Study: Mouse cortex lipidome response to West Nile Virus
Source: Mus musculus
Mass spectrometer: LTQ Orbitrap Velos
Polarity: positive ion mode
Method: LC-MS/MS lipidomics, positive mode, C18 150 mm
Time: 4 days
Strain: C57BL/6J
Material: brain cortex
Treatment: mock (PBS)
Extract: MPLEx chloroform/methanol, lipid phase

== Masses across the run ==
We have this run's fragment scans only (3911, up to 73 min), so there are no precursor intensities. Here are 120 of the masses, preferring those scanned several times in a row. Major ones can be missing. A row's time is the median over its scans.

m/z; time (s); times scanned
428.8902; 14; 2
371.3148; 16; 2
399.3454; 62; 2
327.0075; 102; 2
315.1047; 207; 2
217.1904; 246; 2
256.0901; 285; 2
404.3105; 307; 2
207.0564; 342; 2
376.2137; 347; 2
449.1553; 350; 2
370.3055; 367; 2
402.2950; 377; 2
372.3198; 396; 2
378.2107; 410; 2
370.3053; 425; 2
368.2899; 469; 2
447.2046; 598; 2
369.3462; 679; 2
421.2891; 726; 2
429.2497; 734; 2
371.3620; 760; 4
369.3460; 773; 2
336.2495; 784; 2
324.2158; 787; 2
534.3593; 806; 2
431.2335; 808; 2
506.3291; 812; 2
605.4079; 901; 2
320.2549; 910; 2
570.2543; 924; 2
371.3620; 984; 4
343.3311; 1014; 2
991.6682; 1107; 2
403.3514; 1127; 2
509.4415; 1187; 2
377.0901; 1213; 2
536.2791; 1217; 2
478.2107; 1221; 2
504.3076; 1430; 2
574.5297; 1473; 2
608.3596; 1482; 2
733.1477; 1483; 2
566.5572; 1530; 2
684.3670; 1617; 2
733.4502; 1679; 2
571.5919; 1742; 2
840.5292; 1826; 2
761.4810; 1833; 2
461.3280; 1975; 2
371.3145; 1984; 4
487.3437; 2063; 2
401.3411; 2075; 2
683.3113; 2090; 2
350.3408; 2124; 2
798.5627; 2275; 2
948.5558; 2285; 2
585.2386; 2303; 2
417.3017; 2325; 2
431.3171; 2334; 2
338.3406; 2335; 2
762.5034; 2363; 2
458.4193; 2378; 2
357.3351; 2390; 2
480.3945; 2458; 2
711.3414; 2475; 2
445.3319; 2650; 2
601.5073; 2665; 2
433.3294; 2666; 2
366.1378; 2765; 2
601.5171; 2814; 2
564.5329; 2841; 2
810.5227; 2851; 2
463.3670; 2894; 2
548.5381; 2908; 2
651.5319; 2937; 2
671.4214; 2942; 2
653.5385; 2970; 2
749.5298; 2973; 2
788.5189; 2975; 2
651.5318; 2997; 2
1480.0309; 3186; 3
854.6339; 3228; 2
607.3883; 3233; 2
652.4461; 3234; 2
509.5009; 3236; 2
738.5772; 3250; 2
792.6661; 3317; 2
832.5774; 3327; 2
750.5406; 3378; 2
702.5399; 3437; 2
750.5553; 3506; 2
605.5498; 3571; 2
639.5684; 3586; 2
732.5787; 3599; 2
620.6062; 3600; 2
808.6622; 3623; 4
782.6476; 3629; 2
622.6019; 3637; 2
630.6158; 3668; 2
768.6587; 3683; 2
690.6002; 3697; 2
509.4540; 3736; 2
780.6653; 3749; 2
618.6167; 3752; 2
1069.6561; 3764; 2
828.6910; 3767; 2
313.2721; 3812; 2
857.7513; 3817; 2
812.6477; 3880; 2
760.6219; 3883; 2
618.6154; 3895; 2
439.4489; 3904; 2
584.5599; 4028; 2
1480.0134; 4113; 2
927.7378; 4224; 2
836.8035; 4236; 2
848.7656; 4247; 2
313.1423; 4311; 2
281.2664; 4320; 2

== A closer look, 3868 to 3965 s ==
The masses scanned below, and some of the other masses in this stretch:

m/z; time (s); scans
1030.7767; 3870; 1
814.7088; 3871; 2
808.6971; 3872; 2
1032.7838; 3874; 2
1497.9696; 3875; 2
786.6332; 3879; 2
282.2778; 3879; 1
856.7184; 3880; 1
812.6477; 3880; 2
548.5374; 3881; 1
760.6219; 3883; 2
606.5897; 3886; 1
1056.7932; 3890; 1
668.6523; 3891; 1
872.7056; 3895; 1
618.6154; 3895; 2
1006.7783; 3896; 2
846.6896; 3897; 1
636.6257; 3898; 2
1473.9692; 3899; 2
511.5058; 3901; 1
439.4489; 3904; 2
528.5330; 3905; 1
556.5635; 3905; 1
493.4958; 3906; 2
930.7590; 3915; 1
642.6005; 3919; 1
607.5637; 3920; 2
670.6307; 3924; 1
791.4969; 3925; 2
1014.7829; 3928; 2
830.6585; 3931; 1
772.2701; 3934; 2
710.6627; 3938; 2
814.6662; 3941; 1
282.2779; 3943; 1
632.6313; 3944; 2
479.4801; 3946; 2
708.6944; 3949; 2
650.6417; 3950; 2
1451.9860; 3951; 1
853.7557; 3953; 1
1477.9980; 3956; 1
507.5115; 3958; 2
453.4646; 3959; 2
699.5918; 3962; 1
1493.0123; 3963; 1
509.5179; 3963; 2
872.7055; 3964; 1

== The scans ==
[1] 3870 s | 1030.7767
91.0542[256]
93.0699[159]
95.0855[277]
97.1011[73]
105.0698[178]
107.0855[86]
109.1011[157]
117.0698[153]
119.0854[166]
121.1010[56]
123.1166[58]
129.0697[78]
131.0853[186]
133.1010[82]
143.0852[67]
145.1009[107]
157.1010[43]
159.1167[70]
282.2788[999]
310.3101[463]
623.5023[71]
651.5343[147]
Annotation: Low-mass fragments fit 131.0853 C10H11+, 119.0854 C9H11+, 105.0698 C8H9+, 95.0855 C7H11+, 91.0542 C7H7+. Commonly read as 91.0542 (benzyl or tropylium), though other structures fit. No confident formula. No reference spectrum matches.

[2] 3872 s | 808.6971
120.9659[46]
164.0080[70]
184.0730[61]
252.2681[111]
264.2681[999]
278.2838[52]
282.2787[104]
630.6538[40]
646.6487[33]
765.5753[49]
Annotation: Assigned product ions: 282.2787 C18H36NO+, 278.2838 C19H36N+, 264.2681 C18H34N+, 252.2681 C17H34N+. Ion C49H94NO7+, likely [M+H-H2O]+ of C49H95NO8; structure open. Estimated probability 0.97.

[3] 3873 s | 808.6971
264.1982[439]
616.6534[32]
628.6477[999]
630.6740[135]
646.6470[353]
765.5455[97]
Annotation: Precursor loses C6H10O5 to 646.6470. Ion C49H94NO7+, likely [M+H-H2O]+ of C49H95NO8; structure open. This scan alone may not settle the call. Estimated probability 0.90.

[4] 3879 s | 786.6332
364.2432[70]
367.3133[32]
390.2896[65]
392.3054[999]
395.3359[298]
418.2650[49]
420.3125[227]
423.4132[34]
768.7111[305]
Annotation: A weak lead: PE O-40:2, C45H88NO7P, [M+H]+. This scan alone may not settle the call. Estimated probability 0.52.

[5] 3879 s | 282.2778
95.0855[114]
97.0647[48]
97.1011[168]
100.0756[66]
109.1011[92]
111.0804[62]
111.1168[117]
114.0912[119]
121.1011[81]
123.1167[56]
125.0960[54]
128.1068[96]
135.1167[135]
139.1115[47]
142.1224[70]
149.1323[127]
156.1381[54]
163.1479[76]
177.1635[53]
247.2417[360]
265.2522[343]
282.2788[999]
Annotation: Precursor loses NH3 to 265.2522, H2O + NH3 to 247.2417. Peaks explained: 265.2522 C18H33O+, 247.2417 C18H31+, 149.1323 C11H17+, 135.1167 C10H15+, 114.0912 C6H12NO+, 97.1011 C7H13+. A weak lead: FA 18:1 amide, C18H35NO, [M+H]+. Estimated probability 0.53.

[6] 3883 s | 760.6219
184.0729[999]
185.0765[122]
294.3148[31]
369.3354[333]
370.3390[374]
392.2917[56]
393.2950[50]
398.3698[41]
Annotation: Fragment formulas: 392.2917 C20H43NO4P+, 369.3354 C23H45O3+, 184.0729 C5H15NO4P+. [M+H]+ of PC O-35:1, C43H86NO7P (rule-based lipid annotation). Sum composition; the individual chains are not resolved.

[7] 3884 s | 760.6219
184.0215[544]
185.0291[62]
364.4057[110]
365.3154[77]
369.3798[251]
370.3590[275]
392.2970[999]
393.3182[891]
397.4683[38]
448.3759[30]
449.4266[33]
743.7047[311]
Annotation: The ion is C43H87NO7P+. This scan alone may not settle the call.

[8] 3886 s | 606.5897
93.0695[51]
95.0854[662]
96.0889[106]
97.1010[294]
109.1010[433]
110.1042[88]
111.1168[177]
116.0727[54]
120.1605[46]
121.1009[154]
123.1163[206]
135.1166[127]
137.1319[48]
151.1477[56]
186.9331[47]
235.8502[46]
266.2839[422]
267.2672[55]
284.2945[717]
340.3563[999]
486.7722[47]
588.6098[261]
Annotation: Low-mass fragments fit 123.1163 C9H15+, 111.1168 C8H15+, 109.1010 C8H13+, 97.1010 C7H13+, 95.0854 C7H11+. No confident formula. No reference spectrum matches.

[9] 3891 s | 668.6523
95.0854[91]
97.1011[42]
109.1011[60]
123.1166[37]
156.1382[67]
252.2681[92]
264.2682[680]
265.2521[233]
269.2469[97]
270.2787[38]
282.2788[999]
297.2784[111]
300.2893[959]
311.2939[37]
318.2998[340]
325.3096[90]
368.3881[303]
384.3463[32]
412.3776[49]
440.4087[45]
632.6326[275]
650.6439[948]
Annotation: Precursor loses H2O to 650.6439, 2 H2O to 632.6326. Assigned ions: 650.6439 C42H84NO3+, 300.2893 C18H38NO2+, 282.2788 C18H36NO+. Probably Cer 42:0;O3, C42H85NO4, as [M+H]+. Estimated probability 0.71.

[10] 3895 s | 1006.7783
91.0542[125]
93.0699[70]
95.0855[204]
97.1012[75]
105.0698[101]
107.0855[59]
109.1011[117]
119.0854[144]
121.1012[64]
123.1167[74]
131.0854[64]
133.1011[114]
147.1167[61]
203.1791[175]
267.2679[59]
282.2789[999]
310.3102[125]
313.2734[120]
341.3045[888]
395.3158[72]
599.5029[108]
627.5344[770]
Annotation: Assigned product ions: 627.5344 C41H71O4+, 341.3045 C21H41O3+, 282.2789 C18H36NO+. Best ion formula, uncertain: C59H109NO9P+. Estimated probability 0.68.
Structure candidates for C59H108NO9P [M+H]+, most likely first:
  CCCCCC=CCC=CCC=CCC=CCCCC(=O)OC(COC(=O)CCCCCCCCCCCCCCCCC)COP(=O)(O)OCCNC(=O)CCCCCCCCCCCCCCC, p=0.25
  CCCCCC=CCC=CCC=CCC=CCCCC(=O)OCC(COP(=O)(O)OCCNC(=O)CCCCCCCCCCCCCCC)OC(=O)CCCCCCCCCCCCCCCCC, p=0.20
  something else, p=0.55

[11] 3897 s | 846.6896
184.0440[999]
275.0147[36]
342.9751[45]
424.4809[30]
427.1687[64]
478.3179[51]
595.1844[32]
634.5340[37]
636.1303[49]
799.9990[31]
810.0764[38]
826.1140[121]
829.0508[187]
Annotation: Best ion formula, uncertain: C48H97NO8P+.

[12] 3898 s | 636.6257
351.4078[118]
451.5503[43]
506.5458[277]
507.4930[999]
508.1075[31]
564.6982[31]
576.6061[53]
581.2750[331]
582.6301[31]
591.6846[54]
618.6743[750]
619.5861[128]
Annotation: Best ion formula, uncertain: C41H82NO3+. This scan alone may not settle the call. Much of the strong signal is not assigned to this ion.

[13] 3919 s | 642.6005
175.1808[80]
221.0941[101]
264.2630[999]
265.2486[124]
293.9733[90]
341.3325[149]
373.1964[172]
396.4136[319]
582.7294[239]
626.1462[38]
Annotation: Best ion formula, uncertain: C39H80NO5+.

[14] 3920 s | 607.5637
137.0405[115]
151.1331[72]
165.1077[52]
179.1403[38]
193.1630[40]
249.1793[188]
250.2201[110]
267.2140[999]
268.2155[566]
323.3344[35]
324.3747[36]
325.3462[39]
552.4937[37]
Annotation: The ion is C39H75O4+. This scan alone may not settle the call.

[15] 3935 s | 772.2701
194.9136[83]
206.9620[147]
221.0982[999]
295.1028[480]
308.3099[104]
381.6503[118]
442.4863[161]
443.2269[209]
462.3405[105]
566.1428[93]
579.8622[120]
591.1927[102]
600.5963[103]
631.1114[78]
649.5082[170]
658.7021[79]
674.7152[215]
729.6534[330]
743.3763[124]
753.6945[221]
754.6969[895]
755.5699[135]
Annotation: Likely siloxane background ion. This scan alone may not settle the call. Estimated probability 0.93.

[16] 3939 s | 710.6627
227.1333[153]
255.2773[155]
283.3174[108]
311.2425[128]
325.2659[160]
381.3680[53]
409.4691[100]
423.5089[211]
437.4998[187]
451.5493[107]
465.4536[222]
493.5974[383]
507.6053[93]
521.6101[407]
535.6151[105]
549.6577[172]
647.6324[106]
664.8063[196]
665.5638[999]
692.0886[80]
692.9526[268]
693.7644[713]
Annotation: Fragments: 647.6324 C43H83O3+, 535.6151 C38H79+. Best ion formula, uncertain: C44H88NO5+. Much of the strong signal is not assigned to this ion.

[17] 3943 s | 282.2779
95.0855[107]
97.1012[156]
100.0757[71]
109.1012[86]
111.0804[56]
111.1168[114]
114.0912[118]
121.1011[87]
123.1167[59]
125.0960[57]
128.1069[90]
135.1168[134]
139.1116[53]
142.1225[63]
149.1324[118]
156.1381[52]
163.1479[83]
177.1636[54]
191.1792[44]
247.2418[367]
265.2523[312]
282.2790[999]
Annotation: Peaks explained: 265.2523 C18H33O+, 247.2418 C18H31+, 149.1324 C11H17+, 135.1168 C10H15+, 114.0912 C6H12NO+, 97.1012 C7H13+. The ion is C18H36NO+. Estimated probability 1.00. Class: Fatty Acyls.

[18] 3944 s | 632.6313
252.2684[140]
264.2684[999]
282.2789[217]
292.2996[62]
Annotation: Fragments: 282.2789 C18H36NO+, 264.2684 C18H34N+. Cer 18:1;O2/24:0, C42H83NO3, [M+H-H2O]+; ceramide by its class-specific fragments. Double-bond positions are not determined.

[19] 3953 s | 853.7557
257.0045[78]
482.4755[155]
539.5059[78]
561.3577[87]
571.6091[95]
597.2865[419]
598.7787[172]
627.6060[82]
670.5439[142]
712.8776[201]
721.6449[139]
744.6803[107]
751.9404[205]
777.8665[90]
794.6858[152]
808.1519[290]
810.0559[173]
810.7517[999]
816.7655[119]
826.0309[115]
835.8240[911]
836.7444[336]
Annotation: Precursor loses HNCO to 810.7517, C3H9N to 794.6858. No confident formula. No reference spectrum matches.

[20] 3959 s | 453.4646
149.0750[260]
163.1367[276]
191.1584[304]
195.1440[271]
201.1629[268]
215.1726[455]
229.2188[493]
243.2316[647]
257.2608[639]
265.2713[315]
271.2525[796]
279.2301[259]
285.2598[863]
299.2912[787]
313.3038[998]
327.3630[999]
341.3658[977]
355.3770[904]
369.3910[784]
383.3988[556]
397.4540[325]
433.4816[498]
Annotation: Best ion formula, uncertain: C30H61O2+. Much of the strong signal is not assigned to this ion.

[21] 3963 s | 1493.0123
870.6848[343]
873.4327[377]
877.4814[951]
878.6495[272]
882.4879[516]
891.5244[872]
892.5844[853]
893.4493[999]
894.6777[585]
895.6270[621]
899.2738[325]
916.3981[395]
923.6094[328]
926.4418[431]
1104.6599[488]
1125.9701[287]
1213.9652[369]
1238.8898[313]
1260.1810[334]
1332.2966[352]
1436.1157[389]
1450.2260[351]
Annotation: Best ion formula, uncertain: C83H148NO17P2+. Much of the strong signal is not assigned to this ion.

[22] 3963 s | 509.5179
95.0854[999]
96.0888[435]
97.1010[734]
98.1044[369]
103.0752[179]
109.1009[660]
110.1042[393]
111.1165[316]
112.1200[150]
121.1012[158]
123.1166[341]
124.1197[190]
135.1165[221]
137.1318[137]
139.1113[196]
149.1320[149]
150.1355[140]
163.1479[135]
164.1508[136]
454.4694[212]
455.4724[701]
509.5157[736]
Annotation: Low-mass fragments fit 123.1166 C9H15+, 111.1165 C8H15+, 109.1009 C8H13+, 97.1010 C7H13+, 95.0854 C7H11+. No confident formula. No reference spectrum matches.

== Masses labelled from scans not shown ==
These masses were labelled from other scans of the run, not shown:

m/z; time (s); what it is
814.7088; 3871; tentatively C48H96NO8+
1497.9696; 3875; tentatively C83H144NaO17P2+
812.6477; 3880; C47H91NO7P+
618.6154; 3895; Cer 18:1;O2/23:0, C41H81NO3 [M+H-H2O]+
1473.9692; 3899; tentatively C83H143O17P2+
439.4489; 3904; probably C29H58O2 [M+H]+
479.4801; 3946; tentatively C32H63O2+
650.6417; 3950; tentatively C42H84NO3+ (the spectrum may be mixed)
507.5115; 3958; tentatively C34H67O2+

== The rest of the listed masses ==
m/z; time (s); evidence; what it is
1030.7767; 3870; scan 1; not assigned
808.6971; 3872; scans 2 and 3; probably C49H95NO8 [M+H-H2O]+
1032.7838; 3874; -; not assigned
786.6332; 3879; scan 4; tentatively PE O-40:2, C45H88NO7P [M+H]+
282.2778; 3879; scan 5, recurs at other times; tentatively FA 18:1 amide, C18H35NO [M+H]+, usually a lab contaminant (perhaps background, or a peak's tail)
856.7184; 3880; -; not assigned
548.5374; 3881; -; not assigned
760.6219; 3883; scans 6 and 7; PC O-35:1, C43H86NO7P [M+H]+
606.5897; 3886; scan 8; not assigned
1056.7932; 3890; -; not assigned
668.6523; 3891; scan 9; likely Cer 42:0;O3, C42H85NO4 [M+H]+
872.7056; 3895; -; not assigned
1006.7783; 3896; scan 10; tentatively C59H109NO9P+
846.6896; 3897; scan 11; tentatively C48H97NO8P+
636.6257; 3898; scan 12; tentatively C41H82NO3+ (the spectrum may be mixed)
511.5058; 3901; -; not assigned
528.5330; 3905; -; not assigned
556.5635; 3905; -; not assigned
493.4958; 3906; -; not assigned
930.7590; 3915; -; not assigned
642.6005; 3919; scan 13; tentatively C39H80NO5+
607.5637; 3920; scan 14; probably C39H75O4+
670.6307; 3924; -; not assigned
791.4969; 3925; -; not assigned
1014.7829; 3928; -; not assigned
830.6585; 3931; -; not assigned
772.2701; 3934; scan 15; probably a siloxane background ion
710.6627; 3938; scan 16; tentatively C44H88NO5+ (the spectrum may be mixed)
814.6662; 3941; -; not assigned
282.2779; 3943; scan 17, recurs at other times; C18H36NO+ (perhaps background, or a peak's tail)
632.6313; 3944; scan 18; Cer 18:1;O2/24:0, C42H83NO3 [M+H-H2O]+
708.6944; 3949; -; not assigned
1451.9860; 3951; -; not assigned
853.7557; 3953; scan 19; not assigned
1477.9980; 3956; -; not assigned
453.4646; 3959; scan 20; tentatively C30H61O2+ (the spectrum may be mixed)
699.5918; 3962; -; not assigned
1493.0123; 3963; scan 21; tentatively C83H148NO17P2+ (the spectrum may be mixed)
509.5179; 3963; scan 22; not assigned
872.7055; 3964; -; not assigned